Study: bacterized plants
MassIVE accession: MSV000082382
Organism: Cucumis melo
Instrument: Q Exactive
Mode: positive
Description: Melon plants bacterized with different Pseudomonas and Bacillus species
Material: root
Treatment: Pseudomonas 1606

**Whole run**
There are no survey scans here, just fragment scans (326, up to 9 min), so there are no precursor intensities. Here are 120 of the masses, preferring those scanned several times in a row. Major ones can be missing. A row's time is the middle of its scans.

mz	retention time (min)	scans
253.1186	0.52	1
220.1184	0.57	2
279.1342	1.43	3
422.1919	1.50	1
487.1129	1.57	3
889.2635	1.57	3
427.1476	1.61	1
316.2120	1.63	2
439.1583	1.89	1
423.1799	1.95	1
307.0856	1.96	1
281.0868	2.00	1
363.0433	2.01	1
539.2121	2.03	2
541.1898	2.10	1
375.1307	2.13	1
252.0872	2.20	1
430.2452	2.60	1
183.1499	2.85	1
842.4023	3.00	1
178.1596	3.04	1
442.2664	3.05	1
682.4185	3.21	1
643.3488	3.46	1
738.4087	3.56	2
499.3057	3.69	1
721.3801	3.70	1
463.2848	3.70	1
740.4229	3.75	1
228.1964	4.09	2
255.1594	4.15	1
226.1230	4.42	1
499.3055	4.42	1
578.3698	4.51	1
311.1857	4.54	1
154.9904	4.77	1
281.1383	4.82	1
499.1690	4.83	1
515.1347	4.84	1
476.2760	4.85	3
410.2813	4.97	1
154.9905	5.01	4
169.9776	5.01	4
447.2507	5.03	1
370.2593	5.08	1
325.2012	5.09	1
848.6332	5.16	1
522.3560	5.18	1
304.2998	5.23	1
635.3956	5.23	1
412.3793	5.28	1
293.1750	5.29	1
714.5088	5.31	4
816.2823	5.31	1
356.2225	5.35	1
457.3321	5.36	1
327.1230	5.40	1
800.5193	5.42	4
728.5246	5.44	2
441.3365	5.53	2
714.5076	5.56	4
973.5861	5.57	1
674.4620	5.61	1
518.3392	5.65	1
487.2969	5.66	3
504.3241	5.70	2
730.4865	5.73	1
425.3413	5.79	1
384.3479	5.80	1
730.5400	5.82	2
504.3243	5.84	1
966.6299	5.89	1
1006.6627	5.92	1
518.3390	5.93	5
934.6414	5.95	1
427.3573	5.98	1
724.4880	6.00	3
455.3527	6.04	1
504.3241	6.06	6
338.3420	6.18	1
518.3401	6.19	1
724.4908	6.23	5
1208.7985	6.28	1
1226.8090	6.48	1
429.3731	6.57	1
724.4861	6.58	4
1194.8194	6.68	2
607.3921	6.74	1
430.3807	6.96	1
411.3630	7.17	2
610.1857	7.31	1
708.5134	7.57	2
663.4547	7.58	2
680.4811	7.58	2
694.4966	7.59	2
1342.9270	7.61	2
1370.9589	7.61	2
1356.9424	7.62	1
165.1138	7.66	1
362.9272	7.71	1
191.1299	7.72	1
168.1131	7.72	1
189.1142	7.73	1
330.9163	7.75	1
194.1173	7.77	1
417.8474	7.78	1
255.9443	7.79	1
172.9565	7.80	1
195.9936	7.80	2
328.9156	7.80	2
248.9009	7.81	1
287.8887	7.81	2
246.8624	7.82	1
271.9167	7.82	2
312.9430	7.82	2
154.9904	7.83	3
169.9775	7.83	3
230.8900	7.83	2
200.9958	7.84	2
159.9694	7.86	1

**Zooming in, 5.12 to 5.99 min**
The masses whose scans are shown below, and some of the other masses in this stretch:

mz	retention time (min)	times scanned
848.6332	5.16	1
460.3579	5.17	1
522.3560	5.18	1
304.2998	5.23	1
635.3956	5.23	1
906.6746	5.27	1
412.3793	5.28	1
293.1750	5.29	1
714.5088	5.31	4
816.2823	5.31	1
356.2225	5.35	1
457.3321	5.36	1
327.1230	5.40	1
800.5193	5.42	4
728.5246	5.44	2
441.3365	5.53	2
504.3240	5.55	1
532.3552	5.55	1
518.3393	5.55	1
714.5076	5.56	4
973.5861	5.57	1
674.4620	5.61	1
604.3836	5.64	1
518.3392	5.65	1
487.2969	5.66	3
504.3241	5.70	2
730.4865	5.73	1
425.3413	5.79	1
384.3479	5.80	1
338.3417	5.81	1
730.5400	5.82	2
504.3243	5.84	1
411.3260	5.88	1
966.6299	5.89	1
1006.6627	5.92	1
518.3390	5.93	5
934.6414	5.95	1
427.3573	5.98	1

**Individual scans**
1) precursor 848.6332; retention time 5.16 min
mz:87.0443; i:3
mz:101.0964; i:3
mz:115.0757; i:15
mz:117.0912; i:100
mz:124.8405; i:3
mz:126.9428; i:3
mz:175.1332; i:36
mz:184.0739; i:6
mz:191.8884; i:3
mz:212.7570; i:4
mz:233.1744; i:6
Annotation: Likely CC(O)COC(C)COC(C)COC(C)COC(C)COC(C)COC(C)COC(C)COC(C)COC(C)COC(C)COC(C)COC(C)COC(C)CO (C42H86O15, [M+NH4]+). Confidence 0.77. Likely class: Organooxygen compounds.
Fragment ions:
- m/z 115.0757 C6H11O2+
- m/z 117.0912 C6H13O2+
- m/z 175.1332 C9H19O3+
- m/z 233.1744 C12H25O4+
Candidates for C42H86O15 [M+NH4]+, with the chance of each:
- CC(O)COC(C)COC(C)COC(C)COC(C)COC(C)COC(C)COC(C)COC(C)COC(C)COC(C)COC(C)COC(C)COC(C)CO (0.77)
- not listed (0.23)

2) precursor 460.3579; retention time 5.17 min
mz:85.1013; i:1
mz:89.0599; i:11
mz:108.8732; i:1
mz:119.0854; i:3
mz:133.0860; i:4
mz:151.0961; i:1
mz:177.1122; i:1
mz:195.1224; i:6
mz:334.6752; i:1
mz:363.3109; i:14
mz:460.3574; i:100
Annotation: Small ions: 119.0854 C9H11+, 89.0599 C4H9O2+, 85.1013 C6H13+.

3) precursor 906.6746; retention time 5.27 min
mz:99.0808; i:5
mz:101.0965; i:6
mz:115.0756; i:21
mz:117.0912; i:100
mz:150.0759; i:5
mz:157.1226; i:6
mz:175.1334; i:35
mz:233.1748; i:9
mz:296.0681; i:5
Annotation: Likely CC(O)COC(C)COC(C)COC(C)COC(C)COC(C)COC(C)COC(C)COC(C)COC(C)COC(C)COC(C)COC(C)COC(C)COC(C)CO (C45H92O16, [M+NH4]+). Confidence 0.77. Likely class: Organooxygen compounds.
Fragment ions:
- m/z 99.0808 C6H11O+
- m/z 101.0965 C6H13O+
- m/z 115.0756 C6H11O2+
- m/z 117.0912 C6H13O2+
- m/z 150.0759 C5H12NO4+
- m/z 157.1226 C9H17O2+
- m/z 175.1334 C9H19O3+
- m/z 233.1748 C12H25O4+
Candidates for C45H92O16 [M+NH4]+, with the chance of each:
- CC(O)COC(C)COC(C)COC(C)COC(C)COC(C)COC(C)COC(C)COC(C)COC(C)COC(C)COC(C)COC(C)COC(C)COC(C)CO (0.77)
- not listed (0.23)

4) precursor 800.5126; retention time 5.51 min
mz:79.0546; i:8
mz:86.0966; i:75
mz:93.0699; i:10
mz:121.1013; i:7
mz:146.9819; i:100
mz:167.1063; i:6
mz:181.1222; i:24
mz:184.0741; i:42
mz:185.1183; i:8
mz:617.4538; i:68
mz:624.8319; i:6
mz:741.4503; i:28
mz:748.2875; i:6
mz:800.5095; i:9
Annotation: Small ions: 121.1013 C9H13+, 93.0699 C7H9+, 86.0966 C5H12N+, 79.0546 C6H7+.

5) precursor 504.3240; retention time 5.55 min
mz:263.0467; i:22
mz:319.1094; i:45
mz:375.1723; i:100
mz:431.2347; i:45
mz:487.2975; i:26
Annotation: Tentatively CC(C)(C)c1cc2c(c(C(C)(C)C)c1)OP(=O)(O)Oc1c(cc(C(C)(C)C)cc1C(C)(C)C)C2 (C29H43O4P, [M+NH4]+). Confidence 0.63.
Fragment ions:
- m/z 263.0467 C13H12O4P+
- m/z 319.1094 C17H20O4P+
- m/z 375.1723 C21H28O4P+
- m/z 431.2347 C25H36O4P+ (loss of C4H11N)
- m/z 487.2975 C29H44O4P+ (loss of NH3)
Candidates for C29H43O4P [M+NH4]+, with the chance of each:
- CC(C)(C)c1cc2c(c(C(C)(C)C)c1)OP(=O)(O)Oc1c(cc(C(C)(C)C)cc1C(C)(C)C)C2 (0.63)
- not listed (0.37)

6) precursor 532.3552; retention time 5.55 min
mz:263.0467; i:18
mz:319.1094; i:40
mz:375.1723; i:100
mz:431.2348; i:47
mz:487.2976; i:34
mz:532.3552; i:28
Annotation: Precursor loses C2H7N to 487.2976. Candidate ion formulas, none certain: C31H51NO4P+ 0.36.

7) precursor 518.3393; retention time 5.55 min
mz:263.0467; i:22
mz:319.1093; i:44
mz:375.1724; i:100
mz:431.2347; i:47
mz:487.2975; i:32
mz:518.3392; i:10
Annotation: Precursor loses CH5N to 487.2975. Candidate ion formulas, none certain: C30H49NO4P+ 0.31.

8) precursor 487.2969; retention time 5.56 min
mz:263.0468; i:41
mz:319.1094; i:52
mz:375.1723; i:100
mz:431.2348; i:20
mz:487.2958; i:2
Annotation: Tentatively CC(C)(C)c1cc2c(c(C(C)(C)C)c1)OP(=O)(O)Oc1c(cc(C(C)(C)C)cc1C(C)(C)C)C2 (C29H43O4P, [M+H]+). Confidence 0.54. Likely class: Organic phosphoric acids and derivatives.
Fragment ions:
- m/z 263.0468 C13H12O4P+
- m/z 319.1094 C17H20O4P+
- m/z 375.1723 C21H28O4P+
- m/z 431.2348 C25H36O4P+ (loss of C4H8)
- m/z 487.2958 C29H44O4P+ (precursor)
Candidates for C29H43O4P [M+H]+, with the chance of each:
- CC(C)(C)c1cc2c(c(C(C)(C)C)c1)OP(=O)(O)Oc1c(cc(C(C)(C)C)cc1C(C)(C)C)C2 (0.54)
- CC(C)(C)c1ccc2c(C(C)(C)C)c1Cc1c(C(C)(C)C)ccc(c1C(C)(C)C)OP(=O)(O)O2 (0.04)
- COP1(=O)Oc2c(cc(C(C)(C)C)cc2C(C)(C)C)-c2cc(C(C)(C)C)cc(C(C)(C)C)c2O1 (0.04)
- CC(C)(C)c1cc2c(c(C(C)(C)C)c1)Cc1c(cc(C(C)(C)C)cc1C(C)(C)C)OP(=O)(O)O2 (0.04)
- not listed (0.34)

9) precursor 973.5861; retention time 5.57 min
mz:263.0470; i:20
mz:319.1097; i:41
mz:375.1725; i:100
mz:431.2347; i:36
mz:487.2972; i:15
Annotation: Elutes with scan 5, and together they fit one molecule, C29H43O4P, as [M+NH4]+ there and [2M+H]+ here. The ion is then C58H87O8P2+.
Fragment ions:
- m/z 263.0470 C13H12O4P+
- m/z 319.1097 C17H20O4P+
- m/z 375.1725 C21H28O4P+

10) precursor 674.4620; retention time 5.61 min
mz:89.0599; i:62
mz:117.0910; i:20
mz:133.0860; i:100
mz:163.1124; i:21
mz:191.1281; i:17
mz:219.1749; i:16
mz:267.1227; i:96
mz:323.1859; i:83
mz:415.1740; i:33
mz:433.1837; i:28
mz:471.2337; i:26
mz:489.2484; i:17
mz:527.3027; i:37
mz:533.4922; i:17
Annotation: Tentatively CC(C)(C)c1cc(CCC(=O)OCC(CO)(CO)COC(=O)CCc2cc(C(C)(C)C)c(O)c(C(C)(C)C)c2)cc(C(C)(C)C)c1O (C39H60O8, [M+NH4]+). Confidence 0.56.
Fragment ions:
- m/z 117.0910 C6H13O2+
- m/z 163.1124 C11H15O+
- m/z 191.1281 C9H19O4+
- m/z 219.1749 C15H23O+
- m/z 267.1227 C14H19O5+
- m/z 323.1859 C18H27O5+
- m/z 489.2484 C27H37O8+
Candidates for C39H60O8 [M+NH4]+, with the chance of each:
- CC(C)(C)c1cc(CCC(=O)OCC(CO)(CO)COC(=O)CCc2cc(C(C)(C)C)c(O)c(C(C)(C)C)c2)cc(C(C)(C)C)c1O (0.56)
- not listed (0.44)

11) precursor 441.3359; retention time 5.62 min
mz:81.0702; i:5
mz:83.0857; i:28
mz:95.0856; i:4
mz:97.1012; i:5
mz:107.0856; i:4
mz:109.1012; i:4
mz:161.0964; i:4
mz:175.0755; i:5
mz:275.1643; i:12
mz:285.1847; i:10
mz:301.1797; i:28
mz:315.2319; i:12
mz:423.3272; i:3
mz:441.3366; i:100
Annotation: Ion formula probably C27H46NaO3+. A better scan would help confirm this. Confidence 0.67.
Fragment ions:
- m/z 81.0702 C6H9+
- m/z 83.0857 C6H11+
- m/z 95.0856 C7H11+
- m/z 97.1012 C7H13+
- m/z 107.0856 C8H11+
- m/z 109.1012 C8H13+
- m/z 161.0964 C11H13O+
- m/z 175.0755 C11H11O2+
- m/z 315.2319 C21H31O2+
- m/z 441.3366 C27H46NaO3+ (precursor)

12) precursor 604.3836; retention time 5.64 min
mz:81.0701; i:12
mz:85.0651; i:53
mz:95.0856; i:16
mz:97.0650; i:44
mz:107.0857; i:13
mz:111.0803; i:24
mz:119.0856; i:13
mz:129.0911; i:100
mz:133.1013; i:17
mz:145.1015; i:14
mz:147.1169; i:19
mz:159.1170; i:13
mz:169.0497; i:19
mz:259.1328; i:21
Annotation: Tentatively Tetronomycin, C=C1OC(=O)C(C(=O)C(C)C2C(C)CCCC2C=C(CO)C2OC(C=CCC3CCC(C(C)OC)O3)CCC2C)=C1O (C34H50O8, [M+NH4]+). Confidence 0.64.
Fragment ions:
- m/z 81.0701 C6H9+
- m/z 85.0651 C5H9O+
- m/z 95.0856 C7H11+
- m/z 97.0650 C6H9O+
- m/z 107.0857 C8H11+
- m/z 111.0803 C7H11O+
- m/z 119.0856 C9H11+
- m/z 129.0911 C7H13O2+
- m/z 133.1013 C10H13+
- m/z 145.1015 C11H13+
- m/z 147.1169 C11H15+
- m/z 159.1170 C12H15+
- m/z 169.0497 C8H9O4+
- m/z 259.1328 C16H19O3+
Candidates for C34H50O8 [M+NH4]+, with the chance of each:
- Tetronomycin, C=C1OC(=O)C(C(=O)C(C)C2C(C)CCCC2C=C(CO)C2OC(C=CCC3CCC(C(C)OC)O3)CCC2C)=C1O (0.64)
- not listed (0.36)

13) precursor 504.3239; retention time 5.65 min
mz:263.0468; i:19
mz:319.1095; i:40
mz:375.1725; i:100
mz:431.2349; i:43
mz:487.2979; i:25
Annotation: Appears at about the same time as scan 8, and together they fit one molecule, C29H43O4P, as [M+H]+ there and [M+NH4]+ here. Tentatively CC(C)(C)c1cc2c(c(C(C)(C)C)c1)OP(=O)(O)Oc1c(cc(C(C)(C)C)cc1C(C)(C)C)C2 (C29H43O4P, [M+NH4]+). Confidence 0.63.
Fragment ions:
- m/z 263.0468 C13H12O4P+
- m/z 319.1095 C17H20O4P+
- m/z 375.1725 C21H28O4P+
- m/z 431.2349 C25H36O4P+ (loss of C4H11N)
- m/z 487.2979 C29H44O4P+ (loss of NH3)
Candidates for C29H43O4P [M+NH4]+, with the chance of each:
- CC(C)(C)c1cc2c(c(C(C)(C)C)c1)OP(=O)(O)Oc1c(cc(C(C)(C)C)cc1C(C)(C)C)C2 (0.63)
- not listed (0.37)

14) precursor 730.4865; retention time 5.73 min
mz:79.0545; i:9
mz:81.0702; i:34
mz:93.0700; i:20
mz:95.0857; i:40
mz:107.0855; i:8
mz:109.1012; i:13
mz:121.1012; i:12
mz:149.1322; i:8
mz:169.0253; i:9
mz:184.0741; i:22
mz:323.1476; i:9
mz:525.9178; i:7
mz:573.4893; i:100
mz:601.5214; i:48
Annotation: Likely formula C42H64O9 ([M+NH4]+, ion C42H68NO9+). A better scan would help confirm this. Confidence 0.81.
Fragment ions:
- m/z 79.0545 C6H7+
- m/z 81.0702 C6H9+
- m/z 93.0700 C7H9+
- m/z 95.0857 C7H11+
- m/z 107.0855 C8H11+
- m/z 109.1012 C8H13+
- m/z 121.1012 C9H13+
- m/z 149.1322 C11H17+
- m/z 323.1476 C17H23O6+
- m/z 573.4893 C37H65O4+
Candidates for C42H64O9 [M+NH4]+, with the chance of each:
- CCC(=O)OCC(CO)(COC(=O)CCc1cc(C(C)(C)C)c(O)c(C(C)(C)C)c1)COC(=O)CCc1cc(C(C)(C)C)c(O)c(C(C)(C)C)c1 (in silico) (0.08)
- CC(C)(C)c1cc(CCC(=O)OCC(CO)(COCC2CO2)COC(=O)CCc2cc(C(C)(C)C)c(O)c(C(C)(C)C)c2)cc(C(C)(C)C)c1O (in silico) (0.06)
- not listed (0.86)

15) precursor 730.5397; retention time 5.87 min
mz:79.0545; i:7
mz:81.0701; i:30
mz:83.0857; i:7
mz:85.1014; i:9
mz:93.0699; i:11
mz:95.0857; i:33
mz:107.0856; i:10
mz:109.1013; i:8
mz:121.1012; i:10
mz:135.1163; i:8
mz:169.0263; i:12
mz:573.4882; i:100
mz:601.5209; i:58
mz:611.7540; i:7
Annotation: Ion formula probably C40H77NO8P+. Confidence 0.55.
Fragment ions:
- m/z 79.0545 C6H7+
- m/z 81.0701 C6H9+
- m/z 83.0857 C6H11+
- m/z 85.1014 C6H13+
- m/z 93.0699 C7H9+
- m/z 95.0857 C7H11+
- m/z 107.0856 C8H11+
- m/z 109.1013 C8H13+
- m/z 121.1012 C9H13+
- m/z 135.1163 C10H15+
- m/z 169.0263 C4H10O5P+
- m/z 573.4882 C37H65O4+
- m/z 601.5209 C39H69O4+

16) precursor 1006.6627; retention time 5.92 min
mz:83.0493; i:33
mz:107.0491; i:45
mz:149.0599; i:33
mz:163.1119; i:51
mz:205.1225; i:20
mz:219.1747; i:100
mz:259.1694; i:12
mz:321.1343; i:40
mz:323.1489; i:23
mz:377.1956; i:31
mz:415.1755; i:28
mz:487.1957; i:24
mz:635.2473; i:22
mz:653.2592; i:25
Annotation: Ion formula probably C59H92NO12+. Confidence 0.58.
Fragment ions:
- m/z 83.0493 C5H7O+
- m/z 107.0491 C7H7O+
- m/z 149.0599 C9H9O2+
- m/z 163.1119 C11H15O+
- m/z 205.1225 C13H17O2+
- m/z 219.1747 C15H23O+
- m/z 259.1694 C17H23O2+
- m/z 321.1343 C17H21O6+
- m/z 323.1489 C17H23O6+
- m/z 377.1956 C21H29O6+
- m/z 415.1755 C23H27O7+
- m/z 487.1957 C26H31O9+
- m/z 653.2592 C35H41O12+

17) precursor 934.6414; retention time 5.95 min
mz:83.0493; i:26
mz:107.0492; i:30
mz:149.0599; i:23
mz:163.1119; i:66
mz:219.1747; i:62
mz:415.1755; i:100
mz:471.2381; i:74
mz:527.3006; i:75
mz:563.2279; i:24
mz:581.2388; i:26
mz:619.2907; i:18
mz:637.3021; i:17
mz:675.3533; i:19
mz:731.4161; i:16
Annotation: Likely CC(C)(C)c1cc(CCC(=O)OCC(CO)(COC(=O)CCc2cc(C(C)(C)C)c(O)c(C(C)(C)C)c2)COC(=O)CCc2cc(C(C)(C)C)c(O)c(C(C)(C)C)c2)cc(C(C)(C)C)c1O (C56H84O10, [M+NH4]+). Confidence 0.75. Likely class: Benzene and substituted derivatives.
Fragment ions:
- m/z 83.0493 C5H7O+
- m/z 107.0492 C7H7O+ hydroxybenzyl
- m/z 149.0599 C9H9O2+
- m/z 163.1119 C11H15O+
- m/z 219.1747 C15H23O+ (piece *Cc1cc(C(C)(C)C)c(O)c(C(C)(C)C)c1)
- m/z 415.1755 C23H27O7+
- m/z 471.2381 C27H35O7+
- m/z 527.3006 C31H43O7+
- m/z 581.2388 C32H37O10+
- m/z 637.3021 C36H45O10+
Candidates for C56H84O10 [M+NH4]+, with the chance of each:
- CC(C)(C)c1cc(CCC(=O)OCC(CO)(COC(=O)CCc2cc(C(C)(C)C)c(O)c(C(C)(C)C)c2)COC(=O)CCc2cc(C(C)(C)C)c(O)c(C(C)(C)C)c2)cc(C(C)(C)C)c1O (0.75)
- not listed (0.25)

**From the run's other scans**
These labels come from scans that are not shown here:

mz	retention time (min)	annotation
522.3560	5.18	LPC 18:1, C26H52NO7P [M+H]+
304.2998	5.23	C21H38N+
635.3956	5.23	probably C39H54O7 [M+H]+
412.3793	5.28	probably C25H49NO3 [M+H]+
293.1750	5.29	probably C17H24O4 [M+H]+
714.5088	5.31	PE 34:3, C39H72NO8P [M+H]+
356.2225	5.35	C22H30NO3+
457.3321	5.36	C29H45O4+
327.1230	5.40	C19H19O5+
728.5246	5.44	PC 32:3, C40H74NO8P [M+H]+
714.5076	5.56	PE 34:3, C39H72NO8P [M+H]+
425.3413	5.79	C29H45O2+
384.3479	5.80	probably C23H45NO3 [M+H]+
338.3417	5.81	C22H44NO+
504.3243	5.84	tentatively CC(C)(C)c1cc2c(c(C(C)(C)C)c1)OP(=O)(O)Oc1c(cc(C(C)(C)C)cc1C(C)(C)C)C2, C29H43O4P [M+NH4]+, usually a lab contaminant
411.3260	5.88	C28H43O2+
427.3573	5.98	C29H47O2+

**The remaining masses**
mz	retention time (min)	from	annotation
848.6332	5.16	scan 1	likely CC(O)COC(C)COC(C)COC(C)COC(C)COC(C)COC(C)COC(C)COC(C)COC(C)COC(C)COC(C)COC(C)COC(C)CO, C42H86O15 [M+NH4]+, usually a lab contaminant
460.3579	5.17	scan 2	unlabelled
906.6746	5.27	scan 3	likely CC(O)COC(C)COC(C)COC(C)COC(C)COC(C)COC(C)COC(C)COC(C)COC(C)COC(C)COC(C)COC(C)COC(C)COC(C)CO, C45H92O16 [M+NH4]+, usually a lab contaminant
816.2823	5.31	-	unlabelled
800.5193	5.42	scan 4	unlabelled
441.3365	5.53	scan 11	tentatively C27H46NaO3+
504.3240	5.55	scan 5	tentatively CC(C)(C)c1cc2c(c(C(C)(C)C)c1)OP(=O)(O)Oc1c(cc(C(C)(C)C)cc1C(C)(C)C)C2, C29H43O4P [M+NH4]+, usually a lab contaminant
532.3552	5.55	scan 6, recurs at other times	unlabelled (perhaps background, or a peak's tail)
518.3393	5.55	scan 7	unlabelled
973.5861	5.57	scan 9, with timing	probably [2M+H]+ of the molecule that gives 504.3240 (C29H43O4P), usually a lab contaminant
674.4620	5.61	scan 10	tentatively CC(C)(C)c1cc(CCC(=O)OCC(CO)(CO)COC(=O)CCc2cc(C(C)(C)C)c(O)c(C(C)(C)C)c2)cc(C(C)(C)C)c1O, C39H60O8 [M+NH4]+, usually a lab contaminant
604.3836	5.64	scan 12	tentatively Tetronomycin, C34H50O8 [M+NH4]+
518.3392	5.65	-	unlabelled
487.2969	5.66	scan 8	tentatively CC(C)(C)c1cc2c(c(C(C)(C)C)c1)OP(=O)(O)Oc1c(cc(C(C)(C)C)cc1C(C)(C)C)C2, C29H43O4P [M+H]+, usually a lab contaminant
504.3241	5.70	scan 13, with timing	probably [M+NH4]+ of the molecule that gives 487.2969 (C29H43O4P), usually a lab contaminant
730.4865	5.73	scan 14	probably C42H64O9 [M+NH4]+
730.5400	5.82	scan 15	tentatively C40H77NO8P+
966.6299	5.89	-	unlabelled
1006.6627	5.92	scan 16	tentatively C59H92NO12+
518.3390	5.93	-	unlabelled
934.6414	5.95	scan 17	likely CC(C)(C)c1cc(CCC(=O)OCC(CO)(COC(=O)CCc2cc(C(C)(C)C)c(O)c(C(C)(C)C)c2)COC(=O)CCc2cc(C(C)(C)C)c(O)c(C(C)(C)C)c2)cc(C(C)(C)C)c1O, C56H84O10 [M+NH4]+, usually a lab contaminant

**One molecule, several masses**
- At 5.55 min, 2 masses probably come from one molecule, tentatively CC(C)(C)c1cc2c(c(C(C)(C)C)c1)OP(=O)(O)Oc1c(cc(C(C)(C)C)cc1C(C)(C)C)C2 (C29H43O4P), usually a lab contaminant: 504.3240 [M+NH4]+ and 973.5861 [2M+H]+.
- At 5.66 min, 2 masses probably come from one molecule, tentatively CC(C)(C)c1cc2c(c(C(C)(C)C)c1)OP(=O)(O)Oc1c(cc(C(C)(C)C)cc1C(C)(C)C)C2 (C29H43O4P), usually a lab contaminant: 487.2969 [M+H]+ and 504.3241 [M+NH4]+.